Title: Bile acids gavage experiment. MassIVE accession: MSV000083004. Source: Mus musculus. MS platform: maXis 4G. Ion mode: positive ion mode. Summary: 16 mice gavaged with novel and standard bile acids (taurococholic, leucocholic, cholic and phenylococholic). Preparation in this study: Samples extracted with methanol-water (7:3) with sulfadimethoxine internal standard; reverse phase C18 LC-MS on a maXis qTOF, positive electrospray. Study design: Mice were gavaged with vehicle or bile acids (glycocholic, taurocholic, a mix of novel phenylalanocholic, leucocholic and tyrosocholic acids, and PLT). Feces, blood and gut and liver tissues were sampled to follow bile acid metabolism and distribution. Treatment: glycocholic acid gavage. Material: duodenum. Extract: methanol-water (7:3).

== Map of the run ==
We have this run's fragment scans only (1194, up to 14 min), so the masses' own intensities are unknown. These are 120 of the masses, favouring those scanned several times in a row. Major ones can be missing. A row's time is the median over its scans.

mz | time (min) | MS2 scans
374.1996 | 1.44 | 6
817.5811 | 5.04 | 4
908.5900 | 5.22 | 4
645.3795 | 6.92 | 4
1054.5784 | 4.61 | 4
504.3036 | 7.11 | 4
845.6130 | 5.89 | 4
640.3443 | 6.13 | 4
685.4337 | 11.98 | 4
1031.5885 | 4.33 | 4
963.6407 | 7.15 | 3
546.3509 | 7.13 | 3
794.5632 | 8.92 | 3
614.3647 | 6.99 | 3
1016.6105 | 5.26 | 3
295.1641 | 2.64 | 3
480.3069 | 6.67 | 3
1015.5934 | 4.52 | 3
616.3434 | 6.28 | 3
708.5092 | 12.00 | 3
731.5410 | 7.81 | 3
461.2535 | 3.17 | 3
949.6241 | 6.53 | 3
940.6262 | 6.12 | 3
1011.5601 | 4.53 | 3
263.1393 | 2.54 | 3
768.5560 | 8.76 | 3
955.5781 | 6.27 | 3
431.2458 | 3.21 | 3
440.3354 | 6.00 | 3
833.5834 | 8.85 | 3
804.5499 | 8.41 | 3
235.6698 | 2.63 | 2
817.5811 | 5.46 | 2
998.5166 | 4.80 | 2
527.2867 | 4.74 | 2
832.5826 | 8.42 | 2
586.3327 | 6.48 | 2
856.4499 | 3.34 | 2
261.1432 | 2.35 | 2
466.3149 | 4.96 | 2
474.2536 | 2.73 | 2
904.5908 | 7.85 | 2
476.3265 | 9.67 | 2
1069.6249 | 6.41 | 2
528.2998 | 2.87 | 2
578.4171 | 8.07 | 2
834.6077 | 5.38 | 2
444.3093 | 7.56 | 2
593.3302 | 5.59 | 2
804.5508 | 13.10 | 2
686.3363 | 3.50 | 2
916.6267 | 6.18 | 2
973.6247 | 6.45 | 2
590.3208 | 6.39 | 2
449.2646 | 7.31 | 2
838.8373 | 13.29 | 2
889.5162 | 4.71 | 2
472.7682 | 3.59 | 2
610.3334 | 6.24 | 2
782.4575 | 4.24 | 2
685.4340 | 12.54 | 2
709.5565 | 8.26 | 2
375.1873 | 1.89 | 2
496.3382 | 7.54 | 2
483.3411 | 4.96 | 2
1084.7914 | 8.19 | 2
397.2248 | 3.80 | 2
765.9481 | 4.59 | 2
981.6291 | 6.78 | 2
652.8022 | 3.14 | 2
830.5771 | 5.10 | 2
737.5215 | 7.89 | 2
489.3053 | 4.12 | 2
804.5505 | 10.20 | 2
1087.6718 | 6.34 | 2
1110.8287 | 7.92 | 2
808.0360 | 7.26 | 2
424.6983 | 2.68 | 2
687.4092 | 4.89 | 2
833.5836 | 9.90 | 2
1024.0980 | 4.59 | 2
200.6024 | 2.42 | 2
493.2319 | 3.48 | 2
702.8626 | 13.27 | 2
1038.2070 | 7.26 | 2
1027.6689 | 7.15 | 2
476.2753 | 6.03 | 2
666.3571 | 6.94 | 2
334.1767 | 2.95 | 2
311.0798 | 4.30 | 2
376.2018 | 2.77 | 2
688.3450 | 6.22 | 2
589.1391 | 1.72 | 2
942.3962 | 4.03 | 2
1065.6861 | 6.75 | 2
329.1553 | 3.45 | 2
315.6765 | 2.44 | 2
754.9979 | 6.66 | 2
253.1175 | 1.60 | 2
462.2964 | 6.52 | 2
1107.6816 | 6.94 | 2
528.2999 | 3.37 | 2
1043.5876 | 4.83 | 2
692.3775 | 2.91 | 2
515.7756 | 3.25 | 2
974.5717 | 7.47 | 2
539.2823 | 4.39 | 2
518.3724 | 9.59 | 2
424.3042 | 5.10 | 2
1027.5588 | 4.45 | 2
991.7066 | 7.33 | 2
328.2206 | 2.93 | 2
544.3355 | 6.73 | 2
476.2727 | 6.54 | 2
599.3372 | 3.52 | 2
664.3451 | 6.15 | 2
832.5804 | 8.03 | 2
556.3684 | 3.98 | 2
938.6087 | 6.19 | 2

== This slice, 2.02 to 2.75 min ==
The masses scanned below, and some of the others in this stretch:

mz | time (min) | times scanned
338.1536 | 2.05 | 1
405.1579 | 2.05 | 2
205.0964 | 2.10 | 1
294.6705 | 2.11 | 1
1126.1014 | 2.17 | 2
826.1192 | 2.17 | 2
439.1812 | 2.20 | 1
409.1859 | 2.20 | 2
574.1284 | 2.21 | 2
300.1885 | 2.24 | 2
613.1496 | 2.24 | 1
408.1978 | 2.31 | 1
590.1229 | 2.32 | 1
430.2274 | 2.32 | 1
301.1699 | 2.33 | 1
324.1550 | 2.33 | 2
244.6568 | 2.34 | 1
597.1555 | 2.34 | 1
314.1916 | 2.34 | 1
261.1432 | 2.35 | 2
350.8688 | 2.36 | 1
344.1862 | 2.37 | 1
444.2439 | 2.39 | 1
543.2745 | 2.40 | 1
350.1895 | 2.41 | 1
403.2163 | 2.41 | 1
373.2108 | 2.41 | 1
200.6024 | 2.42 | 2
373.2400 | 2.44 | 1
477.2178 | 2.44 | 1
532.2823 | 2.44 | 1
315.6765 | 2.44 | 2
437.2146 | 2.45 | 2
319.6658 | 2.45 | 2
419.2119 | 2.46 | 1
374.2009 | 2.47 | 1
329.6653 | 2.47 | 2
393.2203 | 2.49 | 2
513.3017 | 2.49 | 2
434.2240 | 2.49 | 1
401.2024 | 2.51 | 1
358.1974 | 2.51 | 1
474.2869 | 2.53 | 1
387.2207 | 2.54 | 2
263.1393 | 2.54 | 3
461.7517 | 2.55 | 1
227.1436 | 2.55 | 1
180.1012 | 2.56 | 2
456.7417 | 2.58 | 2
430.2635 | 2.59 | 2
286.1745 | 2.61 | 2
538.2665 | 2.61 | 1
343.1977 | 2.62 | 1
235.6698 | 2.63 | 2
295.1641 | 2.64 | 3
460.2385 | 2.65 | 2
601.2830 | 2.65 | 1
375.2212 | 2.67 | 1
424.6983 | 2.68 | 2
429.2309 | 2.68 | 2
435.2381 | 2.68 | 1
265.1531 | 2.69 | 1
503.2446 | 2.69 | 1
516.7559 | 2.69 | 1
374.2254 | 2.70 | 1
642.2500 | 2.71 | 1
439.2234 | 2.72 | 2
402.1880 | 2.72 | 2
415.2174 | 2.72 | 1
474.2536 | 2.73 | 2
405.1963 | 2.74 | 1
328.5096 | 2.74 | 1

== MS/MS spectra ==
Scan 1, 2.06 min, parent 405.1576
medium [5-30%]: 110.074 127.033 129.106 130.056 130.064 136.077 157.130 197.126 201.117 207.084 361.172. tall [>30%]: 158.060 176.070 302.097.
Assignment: Fragments with one fitting formula: 130.064 C9H8N+. Often a marker: 130.064 (indole methylene); isomers are possible. Formula: undetermined. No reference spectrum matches.

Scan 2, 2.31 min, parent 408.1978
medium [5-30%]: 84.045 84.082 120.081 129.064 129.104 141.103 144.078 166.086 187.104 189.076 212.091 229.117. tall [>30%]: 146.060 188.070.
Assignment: Fragments with one fitting formula: 141.103 C7H13N2O+, 120.081 C8H10N+, 84.045 C4H6NO+. Often a marker: 120.081 (phenylalanine immonium); isomers are possible. Formula: undetermined. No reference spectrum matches.

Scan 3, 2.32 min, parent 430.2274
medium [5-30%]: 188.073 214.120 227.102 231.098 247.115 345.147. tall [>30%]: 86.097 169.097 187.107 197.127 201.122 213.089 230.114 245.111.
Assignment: Fragments with one fitting formula: 169.097 C8H13N2O2+. Formula: undetermined. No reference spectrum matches.

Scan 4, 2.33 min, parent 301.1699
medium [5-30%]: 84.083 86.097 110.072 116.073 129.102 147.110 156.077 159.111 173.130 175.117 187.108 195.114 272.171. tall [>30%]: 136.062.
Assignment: [M+H]+ of C18H21FN2O; best candidate, uncertain: IU1, Cc1cc(C(=O)CN2CCCC2)c(C)n1-c1ccc(F)cc1.
Chance of each structure for C18H21FN2O [M+H]+: 61% IU1, Cc1cc(C(=O)CN2CCCC2)c(C)n1-c1ccc(F)cc1 | 39% none of these
Assigned peaks: 86.097: C5H12N+ | 129.102: C6H13N2O+ | 136.062: C7H8N2O+•

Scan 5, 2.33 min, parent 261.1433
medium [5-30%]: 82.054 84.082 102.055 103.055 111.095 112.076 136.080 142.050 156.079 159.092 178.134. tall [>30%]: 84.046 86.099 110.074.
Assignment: Composition C11H21N2O5+; not identified further. A better scan would help confirm this.

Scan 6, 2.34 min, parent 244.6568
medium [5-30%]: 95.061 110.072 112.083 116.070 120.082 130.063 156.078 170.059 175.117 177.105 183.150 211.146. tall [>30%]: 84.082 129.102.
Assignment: Formula: undetermined. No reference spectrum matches.

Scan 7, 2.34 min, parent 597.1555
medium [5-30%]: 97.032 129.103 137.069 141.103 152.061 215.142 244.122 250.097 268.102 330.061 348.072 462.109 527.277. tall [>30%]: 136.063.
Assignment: Tentatively Nc1ncnc2c1ncn2C1OC(COP(=O)(O)OC2C(CO)OC(n3cnc4c(N)ncnc43)C2O)C(O)C1O or a related isomer (C20H25N10O10P, [M+H]+). Likely class: Purine nucleotides.
Chance of each structure for C20H25N10O10P [M+H]+: 23% Nc1ncnc2c1ncn2C1OC(COP(=O)(O)OC2C(CO)OC(n3cnc4c(N)ncnc43)C2O)C(O)C1O | 20% Nc1ncnc2c1ncn2C1OC(COP(=O)(O)OC2C(O)C(CO)OC2n2cnc3c(N)ncnc32)C(O)C1O | 4% Nc1ncnc2c1ncn2C1OC(COP(=O)(O)OCC2OC(n3cnc4c(N)ncnc43)C(O)C2O)C(O)C1O | 53% none of these

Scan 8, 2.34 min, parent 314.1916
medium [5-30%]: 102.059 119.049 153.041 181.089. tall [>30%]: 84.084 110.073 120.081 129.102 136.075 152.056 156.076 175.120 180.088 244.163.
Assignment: Fragments with one fitting formula: 129.102 C6H13N2O+, 120.081 C8H10N+. Often a marker: 120.081 (phenylalanine immonium); isomers are possible. Formula: undetermined. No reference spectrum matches.

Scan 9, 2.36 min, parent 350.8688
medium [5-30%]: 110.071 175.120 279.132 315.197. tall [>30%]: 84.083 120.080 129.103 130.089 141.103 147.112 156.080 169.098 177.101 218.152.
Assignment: Fragments with one fitting formula: 147.112 C6H15N2O2+, 141.103 C7H13N2O+, 129.103 C6H13N2O+, 120.080 C8H10N+, 110.071 C5H8N3+. Often a marker: 120.080 (phenylalanine immonium), 110.071 (histidine immonium); isomers are possible. Formula: undetermined. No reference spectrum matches.

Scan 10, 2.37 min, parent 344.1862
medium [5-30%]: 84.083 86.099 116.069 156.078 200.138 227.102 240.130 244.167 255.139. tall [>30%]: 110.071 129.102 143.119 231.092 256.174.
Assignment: Fragments with one fitting formula: 110.071 C5H8N3+. Often a marker: 110.071 (histidine immonium); isomers are possible. Formula: undetermined. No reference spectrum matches.

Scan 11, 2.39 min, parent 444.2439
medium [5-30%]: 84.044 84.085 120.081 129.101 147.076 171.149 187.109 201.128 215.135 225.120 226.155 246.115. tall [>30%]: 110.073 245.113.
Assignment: Fragments with one fitting formula: 147.076 C5H11N2O3+, 120.081 C8H10N+, 84.044 C4H6NO+. Often a marker: 120.081 (phenylalanine immonium), 84.044 (glutamate or glutamine fragment); isomers are possible. Formula: undetermined. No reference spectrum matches.

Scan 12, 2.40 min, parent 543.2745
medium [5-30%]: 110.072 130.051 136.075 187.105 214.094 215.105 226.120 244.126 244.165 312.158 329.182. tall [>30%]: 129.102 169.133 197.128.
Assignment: Ion C23H39N6O9+, likely [M+H]+ of C23H38N6O9; structure open. Likely class: Polypeptides. A better scan would help confirm this.
Assigned peaks: 129.102: C6H13N2O+ | 136.075: C8H10NO+ | 169.133: C9H17N2O+ | 197.128: C10H17N2O2+ | 214.094: C7H12N5O3+ | 226.120: C12H18O4+• | 244.126: C5H18N5O6+ | 244.165: C11H22N3O3+ | 312.158: C16H24O6+•

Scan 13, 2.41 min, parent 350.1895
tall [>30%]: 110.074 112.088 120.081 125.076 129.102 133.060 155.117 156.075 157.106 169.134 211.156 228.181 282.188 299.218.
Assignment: Fragments with one fitting formula: 169.134 C9H17N2O+, 120.081 C8H10N+. Often a marker: 120.081 (phenylalanine immonium); isomers are possible. Formula: undetermined. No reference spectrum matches.

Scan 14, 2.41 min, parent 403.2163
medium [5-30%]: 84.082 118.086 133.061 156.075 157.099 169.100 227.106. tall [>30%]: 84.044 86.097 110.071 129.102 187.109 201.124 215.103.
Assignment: Fragments with one fitting formula: 129.102 C6H13N2O+, 118.086 C5H12NO2+, 110.071 C5H8N3+, 86.097 C5H12N+, 84.044 C4H6NO+. Often a marker: 110.071 (histidine immonium), 86.097 (leucine or isoleucine immonium), 84.044 (glutamate or glutamine fragment); isomers are possible. Formula: undetermined. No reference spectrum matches.

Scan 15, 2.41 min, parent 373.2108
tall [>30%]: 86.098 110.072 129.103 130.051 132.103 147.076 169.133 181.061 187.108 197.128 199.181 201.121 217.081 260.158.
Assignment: Possibly a dimer of the ion at 187.108. Fragments with one fitting formula: 147.076 C5H11N2O3+, 132.103 C6H14NO2+. Formula: undetermined. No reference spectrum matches.

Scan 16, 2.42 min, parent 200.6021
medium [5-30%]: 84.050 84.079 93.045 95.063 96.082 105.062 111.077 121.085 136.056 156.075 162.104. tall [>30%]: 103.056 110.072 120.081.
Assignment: Formula: undetermined. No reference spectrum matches.

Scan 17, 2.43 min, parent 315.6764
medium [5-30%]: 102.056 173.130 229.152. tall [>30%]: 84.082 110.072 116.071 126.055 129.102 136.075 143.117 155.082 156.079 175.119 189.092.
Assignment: Formula: undetermined. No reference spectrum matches.

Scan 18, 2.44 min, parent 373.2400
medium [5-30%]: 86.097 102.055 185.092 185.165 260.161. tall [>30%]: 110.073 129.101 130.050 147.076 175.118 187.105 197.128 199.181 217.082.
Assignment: Fragments with one fitting formula: 147.076 C5H11N2O3+, 130.050 C5H8NO3+, 102.055 C4H8NO2+. Formula: undetermined. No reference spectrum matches.

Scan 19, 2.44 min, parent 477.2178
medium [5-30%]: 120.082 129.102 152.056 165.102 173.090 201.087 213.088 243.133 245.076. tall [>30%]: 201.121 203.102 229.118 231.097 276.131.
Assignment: Fragments with one fitting formula: 165.102 C9H13N2O+, 129.102 C6H13N2O+. Formula: undetermined. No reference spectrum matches.

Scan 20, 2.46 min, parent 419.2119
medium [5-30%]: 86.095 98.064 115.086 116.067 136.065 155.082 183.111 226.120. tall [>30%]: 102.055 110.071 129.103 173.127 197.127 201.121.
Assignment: Fragments with one fitting formula: 115.086 C5H11N2O+, 102.055 C4H8NO2+. Formula: undetermined. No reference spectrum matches.

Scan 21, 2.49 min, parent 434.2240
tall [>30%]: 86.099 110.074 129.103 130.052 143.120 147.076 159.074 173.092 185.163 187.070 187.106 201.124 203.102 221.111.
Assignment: Fragments with one fitting formula: 173.092 C7H13N2O3+, 147.076 C5H11N2O3+. Formula: undetermined. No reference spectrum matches.

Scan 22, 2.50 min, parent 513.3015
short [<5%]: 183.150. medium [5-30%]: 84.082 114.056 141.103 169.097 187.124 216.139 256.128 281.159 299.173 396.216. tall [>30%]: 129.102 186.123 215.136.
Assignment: Ion C23H41N6O7+, likely [M+H]+ of C23H40N6O7; structure open.
Chance of each structure for C23H40N6O7 [M+H]+: 13% CC(=O)NC(C)C(=O)NCC(=O)NC(CCCCN)C(=O)N1CCCC1C(=O)NC(C(=O)O)C(C)C (in silico) | 87% none of these
Assigned peaks: 84.082: C5H10N+ | 114.056: C5H8NO2+ | 129.102: C6H13N2O+ | 141.103: C7H13N2O+ | 169.097: C8H13N2O2+ | 183.150: C10H19N2O+ | 186.123: C8H16N3O2+ | 256.128: C11H18N3O4+ | 281.159: C12H25O7+

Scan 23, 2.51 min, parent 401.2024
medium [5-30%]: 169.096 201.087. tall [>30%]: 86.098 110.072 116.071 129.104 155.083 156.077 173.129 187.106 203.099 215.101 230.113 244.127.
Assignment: Formula: undetermined. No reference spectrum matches.

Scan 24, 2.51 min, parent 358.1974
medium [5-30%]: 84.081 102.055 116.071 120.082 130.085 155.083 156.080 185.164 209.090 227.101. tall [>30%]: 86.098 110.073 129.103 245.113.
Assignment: Tentative composition C16H28N3O6+. A better scan would help confirm this.
Chance of each structure for C16H27N3O6 [M+H]+: 10% Ile-Pro-Glu, CCC(C)C(N)C(=O)N1CCCC1C(=O)NC(CCC(=O)O)C(=O)O | 9% Leu-Pro-Glu, CC(C)CC(N)C(=O)N1CCCC1C(=O)NC(CCC(=O)O)C(=O)O | 4% Ile-Glu-Pro, CCC(C)C(N)C(=O)NC(CCC(=O)O)C(=O)N1CCCC1C(=O)O | 77% none of these
Assigned peaks: 84.081: C5H10N+ | 102.055: C4H8NO2+ | 116.071: C5H10NO2+ | 129.103: C6H13N2O+ | 156.080: C11H10N+ | 185.164: C10H21N2O+ | 227.101: C10H15N2O4+ | 245.113: C10H17N2O5+

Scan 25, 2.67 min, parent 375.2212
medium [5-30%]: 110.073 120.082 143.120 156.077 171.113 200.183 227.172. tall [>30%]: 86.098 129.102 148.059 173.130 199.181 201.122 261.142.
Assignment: Fragments with one fitting formula: 129.102 C6H13N2O+. Formula: undetermined. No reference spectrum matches.

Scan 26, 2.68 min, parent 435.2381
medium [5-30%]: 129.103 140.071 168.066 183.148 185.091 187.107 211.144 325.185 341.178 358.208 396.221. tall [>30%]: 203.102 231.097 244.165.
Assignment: Likely magnesium adduct ion: MgC15H38N3O8Na+.

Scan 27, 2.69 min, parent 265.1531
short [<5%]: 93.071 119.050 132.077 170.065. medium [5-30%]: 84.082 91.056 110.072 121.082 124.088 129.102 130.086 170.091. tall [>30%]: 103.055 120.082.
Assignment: Composition C14H21N2O3+; not identified further. A better scan would help confirm this.

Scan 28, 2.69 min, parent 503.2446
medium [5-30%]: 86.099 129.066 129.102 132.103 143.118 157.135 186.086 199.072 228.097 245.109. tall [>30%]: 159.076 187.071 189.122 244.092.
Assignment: Fragments with one fitting formula: 159.076 C6H11N2O3+, 143.118 C7H15N2O+, 129.102 C6H13N2O+. Formula: undetermined. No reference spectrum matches.

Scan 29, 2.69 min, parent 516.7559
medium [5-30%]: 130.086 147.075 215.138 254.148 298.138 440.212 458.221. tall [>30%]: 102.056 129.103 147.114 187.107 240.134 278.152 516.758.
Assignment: Fragments with one fitting formula: 130.086 C6H12NO2+, 129.103 C6H13N2O+, 102.056 C4H8NO2+. Formula: undetermined. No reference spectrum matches.

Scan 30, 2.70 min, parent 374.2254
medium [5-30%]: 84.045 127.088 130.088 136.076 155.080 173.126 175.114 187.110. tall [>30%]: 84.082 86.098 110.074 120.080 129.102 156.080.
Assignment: Fragments with one fitting formula: 136.076 C8H10NO+, 129.102 C6H13N2O+, 120.080 C8H10N+. Often a marker: 136.076 (tyrosine immonium), 120.080 (phenylalanine immonium); isomers are possible. Formula: undetermined. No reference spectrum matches.

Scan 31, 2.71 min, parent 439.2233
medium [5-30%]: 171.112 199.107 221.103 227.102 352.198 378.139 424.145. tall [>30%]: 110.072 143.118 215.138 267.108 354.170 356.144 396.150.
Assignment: Fragments with one fitting formula: 143.118 C7H15N2O+. Formula: undetermined. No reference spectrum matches.

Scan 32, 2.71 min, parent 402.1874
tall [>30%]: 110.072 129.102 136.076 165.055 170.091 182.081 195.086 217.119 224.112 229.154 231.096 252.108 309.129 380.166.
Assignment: Fragments with one fitting formula: 170.091 C7H12N3O2+, 136.076 C8H10NO+, 129.102 C6H13N2O+. Often a marker: 136.076 (tyrosine immonium); isomers are possible. Formula: undetermined. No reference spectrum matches.

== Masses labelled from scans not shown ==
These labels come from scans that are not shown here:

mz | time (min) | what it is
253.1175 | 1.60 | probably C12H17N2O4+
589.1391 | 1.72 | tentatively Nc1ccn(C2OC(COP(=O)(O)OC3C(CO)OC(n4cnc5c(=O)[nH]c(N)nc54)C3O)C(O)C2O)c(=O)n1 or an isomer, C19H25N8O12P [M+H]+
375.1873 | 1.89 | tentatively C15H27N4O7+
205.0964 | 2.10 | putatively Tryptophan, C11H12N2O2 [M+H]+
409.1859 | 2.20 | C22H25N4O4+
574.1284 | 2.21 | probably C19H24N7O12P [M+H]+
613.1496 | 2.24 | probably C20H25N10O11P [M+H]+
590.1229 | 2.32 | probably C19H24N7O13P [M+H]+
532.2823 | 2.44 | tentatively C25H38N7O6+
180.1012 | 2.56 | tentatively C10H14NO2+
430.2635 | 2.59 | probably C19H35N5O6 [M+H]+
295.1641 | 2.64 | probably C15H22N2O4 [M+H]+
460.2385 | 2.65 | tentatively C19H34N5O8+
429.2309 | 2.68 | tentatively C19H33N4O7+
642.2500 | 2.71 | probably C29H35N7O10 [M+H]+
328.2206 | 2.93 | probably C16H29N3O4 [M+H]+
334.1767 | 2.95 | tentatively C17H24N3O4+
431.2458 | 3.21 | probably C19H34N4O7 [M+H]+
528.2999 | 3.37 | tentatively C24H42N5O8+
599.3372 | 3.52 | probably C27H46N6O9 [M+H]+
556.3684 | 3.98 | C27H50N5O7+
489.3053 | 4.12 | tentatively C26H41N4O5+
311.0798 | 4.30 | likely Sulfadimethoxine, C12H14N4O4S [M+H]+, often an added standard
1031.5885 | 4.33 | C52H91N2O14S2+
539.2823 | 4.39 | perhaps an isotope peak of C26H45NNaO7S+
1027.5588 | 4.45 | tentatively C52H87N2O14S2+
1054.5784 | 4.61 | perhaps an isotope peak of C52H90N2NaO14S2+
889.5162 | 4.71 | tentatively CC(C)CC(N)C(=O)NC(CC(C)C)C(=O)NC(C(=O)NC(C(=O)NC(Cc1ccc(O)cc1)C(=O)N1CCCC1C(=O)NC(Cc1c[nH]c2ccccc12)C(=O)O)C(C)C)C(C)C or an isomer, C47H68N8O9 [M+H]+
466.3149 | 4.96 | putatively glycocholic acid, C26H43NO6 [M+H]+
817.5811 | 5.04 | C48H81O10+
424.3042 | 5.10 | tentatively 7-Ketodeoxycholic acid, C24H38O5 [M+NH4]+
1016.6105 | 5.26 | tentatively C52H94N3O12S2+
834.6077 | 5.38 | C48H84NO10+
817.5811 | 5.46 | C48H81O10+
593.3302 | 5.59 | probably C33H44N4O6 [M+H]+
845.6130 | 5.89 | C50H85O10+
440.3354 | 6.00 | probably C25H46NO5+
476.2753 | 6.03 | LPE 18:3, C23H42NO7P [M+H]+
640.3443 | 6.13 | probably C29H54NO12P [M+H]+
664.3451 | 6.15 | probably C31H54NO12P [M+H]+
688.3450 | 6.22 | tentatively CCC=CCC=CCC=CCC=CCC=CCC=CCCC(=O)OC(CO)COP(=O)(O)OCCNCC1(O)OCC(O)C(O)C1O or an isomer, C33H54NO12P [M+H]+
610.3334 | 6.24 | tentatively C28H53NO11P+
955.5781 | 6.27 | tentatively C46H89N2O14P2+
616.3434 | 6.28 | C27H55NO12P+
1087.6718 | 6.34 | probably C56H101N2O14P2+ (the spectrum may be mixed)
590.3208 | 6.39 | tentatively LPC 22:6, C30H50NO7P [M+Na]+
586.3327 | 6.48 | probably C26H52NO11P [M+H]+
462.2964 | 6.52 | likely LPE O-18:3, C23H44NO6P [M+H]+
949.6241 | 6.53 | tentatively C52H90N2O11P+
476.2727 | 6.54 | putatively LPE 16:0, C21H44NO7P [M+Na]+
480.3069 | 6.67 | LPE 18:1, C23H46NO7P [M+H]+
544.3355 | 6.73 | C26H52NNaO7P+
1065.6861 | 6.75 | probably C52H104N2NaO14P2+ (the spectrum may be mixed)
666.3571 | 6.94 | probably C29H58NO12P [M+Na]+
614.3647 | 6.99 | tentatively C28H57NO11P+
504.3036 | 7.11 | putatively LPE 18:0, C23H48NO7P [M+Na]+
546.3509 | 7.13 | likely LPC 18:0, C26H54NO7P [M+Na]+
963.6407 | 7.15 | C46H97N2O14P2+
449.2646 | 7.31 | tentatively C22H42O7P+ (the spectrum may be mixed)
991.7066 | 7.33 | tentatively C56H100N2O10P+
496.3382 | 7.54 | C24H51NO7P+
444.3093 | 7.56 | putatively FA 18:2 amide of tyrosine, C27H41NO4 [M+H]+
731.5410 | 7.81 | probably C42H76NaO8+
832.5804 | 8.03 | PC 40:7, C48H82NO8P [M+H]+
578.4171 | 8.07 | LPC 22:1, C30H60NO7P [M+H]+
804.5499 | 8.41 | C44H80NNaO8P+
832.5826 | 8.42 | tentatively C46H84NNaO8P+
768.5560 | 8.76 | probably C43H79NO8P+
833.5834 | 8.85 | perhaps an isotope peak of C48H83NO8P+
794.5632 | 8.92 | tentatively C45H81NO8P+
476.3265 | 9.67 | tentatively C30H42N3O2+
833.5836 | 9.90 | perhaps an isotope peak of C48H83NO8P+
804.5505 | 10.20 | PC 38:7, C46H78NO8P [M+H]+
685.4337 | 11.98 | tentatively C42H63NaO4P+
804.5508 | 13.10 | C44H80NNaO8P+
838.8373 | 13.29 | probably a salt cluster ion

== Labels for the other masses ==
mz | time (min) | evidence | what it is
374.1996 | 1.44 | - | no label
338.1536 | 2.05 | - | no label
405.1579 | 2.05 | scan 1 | no label
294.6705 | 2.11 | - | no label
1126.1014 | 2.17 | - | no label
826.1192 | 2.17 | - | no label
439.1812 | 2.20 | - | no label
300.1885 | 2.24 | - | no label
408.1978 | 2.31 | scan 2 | no label
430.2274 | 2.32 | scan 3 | no label
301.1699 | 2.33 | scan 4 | tentatively IU1, C18H21FN2O [M+H]+
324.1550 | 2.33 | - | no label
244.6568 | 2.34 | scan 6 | no label
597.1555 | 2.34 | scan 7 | tentatively Nc1ncnc2c1ncn2C1OC(COP(=O)(O)OC2C(CO)OC(n3cnc4c(N)ncnc43)C2O)C(O)C1O or an isomer, C20H25N10O10P [M+H]+
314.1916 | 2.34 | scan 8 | no label
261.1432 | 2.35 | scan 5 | probably C11H21N2O5+
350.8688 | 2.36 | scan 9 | no label
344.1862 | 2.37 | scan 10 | no label
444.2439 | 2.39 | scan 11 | no label
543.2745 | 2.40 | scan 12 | probably C23H38N6O9 [M+H]+
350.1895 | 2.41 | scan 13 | no label
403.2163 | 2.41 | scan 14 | no label
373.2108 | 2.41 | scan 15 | no label
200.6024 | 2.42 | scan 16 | no label
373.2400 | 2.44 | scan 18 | no label
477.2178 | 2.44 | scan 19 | no label
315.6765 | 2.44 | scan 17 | no label
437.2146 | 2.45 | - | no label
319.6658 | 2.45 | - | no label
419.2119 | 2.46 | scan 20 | no label
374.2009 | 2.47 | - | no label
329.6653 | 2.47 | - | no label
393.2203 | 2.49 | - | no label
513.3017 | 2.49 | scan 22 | probably C23H40N6O7 [M+H]+
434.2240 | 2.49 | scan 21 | no label
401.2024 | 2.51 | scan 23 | no label
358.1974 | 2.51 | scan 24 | tentatively C16H28N3O6+
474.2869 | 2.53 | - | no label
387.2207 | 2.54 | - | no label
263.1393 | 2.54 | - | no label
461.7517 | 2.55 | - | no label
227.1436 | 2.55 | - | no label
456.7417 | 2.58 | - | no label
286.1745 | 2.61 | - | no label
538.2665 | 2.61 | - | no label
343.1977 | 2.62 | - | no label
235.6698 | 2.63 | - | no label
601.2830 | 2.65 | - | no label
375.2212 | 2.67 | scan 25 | no label
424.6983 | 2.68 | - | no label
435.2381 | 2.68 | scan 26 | probably a magnesium adduct ion
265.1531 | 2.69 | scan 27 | probably C14H21N2O3+
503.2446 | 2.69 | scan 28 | no label
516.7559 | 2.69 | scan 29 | no label
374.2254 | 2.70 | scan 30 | no label
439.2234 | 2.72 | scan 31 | no label
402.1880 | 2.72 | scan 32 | no label
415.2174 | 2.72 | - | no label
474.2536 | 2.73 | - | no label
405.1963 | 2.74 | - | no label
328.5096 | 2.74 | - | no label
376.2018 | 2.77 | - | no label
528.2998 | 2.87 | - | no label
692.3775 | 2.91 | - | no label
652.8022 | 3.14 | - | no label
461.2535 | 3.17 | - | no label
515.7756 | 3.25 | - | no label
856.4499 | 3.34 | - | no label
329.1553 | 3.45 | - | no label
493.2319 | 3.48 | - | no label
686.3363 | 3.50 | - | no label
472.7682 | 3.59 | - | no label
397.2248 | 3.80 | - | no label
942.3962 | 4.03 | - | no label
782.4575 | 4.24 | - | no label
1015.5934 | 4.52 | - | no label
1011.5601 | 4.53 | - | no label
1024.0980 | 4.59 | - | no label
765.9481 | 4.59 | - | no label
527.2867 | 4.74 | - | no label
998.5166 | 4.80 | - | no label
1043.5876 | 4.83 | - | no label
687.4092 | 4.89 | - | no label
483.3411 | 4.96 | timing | probably [M+NH4]+ of the molecule that gives 466.3149 (putatively glycocholic acid)
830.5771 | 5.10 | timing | probably [2M+NH4]+ of the molecule that gives 424.3042 (tentatively 7-Ketodeoxycholic acid)
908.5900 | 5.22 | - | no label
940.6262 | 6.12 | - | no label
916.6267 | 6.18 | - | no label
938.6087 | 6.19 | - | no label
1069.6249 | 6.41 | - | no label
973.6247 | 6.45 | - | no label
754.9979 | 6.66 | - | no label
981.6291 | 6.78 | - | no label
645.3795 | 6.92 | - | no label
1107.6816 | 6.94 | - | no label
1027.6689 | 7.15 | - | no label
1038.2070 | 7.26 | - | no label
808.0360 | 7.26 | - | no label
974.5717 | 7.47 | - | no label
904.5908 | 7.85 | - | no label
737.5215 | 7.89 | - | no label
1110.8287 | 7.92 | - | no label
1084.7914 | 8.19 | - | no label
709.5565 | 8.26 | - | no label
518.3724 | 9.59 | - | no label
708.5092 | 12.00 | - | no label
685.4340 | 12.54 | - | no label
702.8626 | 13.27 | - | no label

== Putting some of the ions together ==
- At 4.96 min, 2 masses probably come from one molecule, putatively glycocholic acid (C26H43NO6): 466.3149 [M+H]+ and 483.3411 [M+NH4]+.
- At 5.10 min, 2 masses probably come from one molecule, tentatively 7-Ketodeoxycholic acid (C24H38O5): 424.3042 [M+NH4]+ and 830.5771 [2M+NH4]+.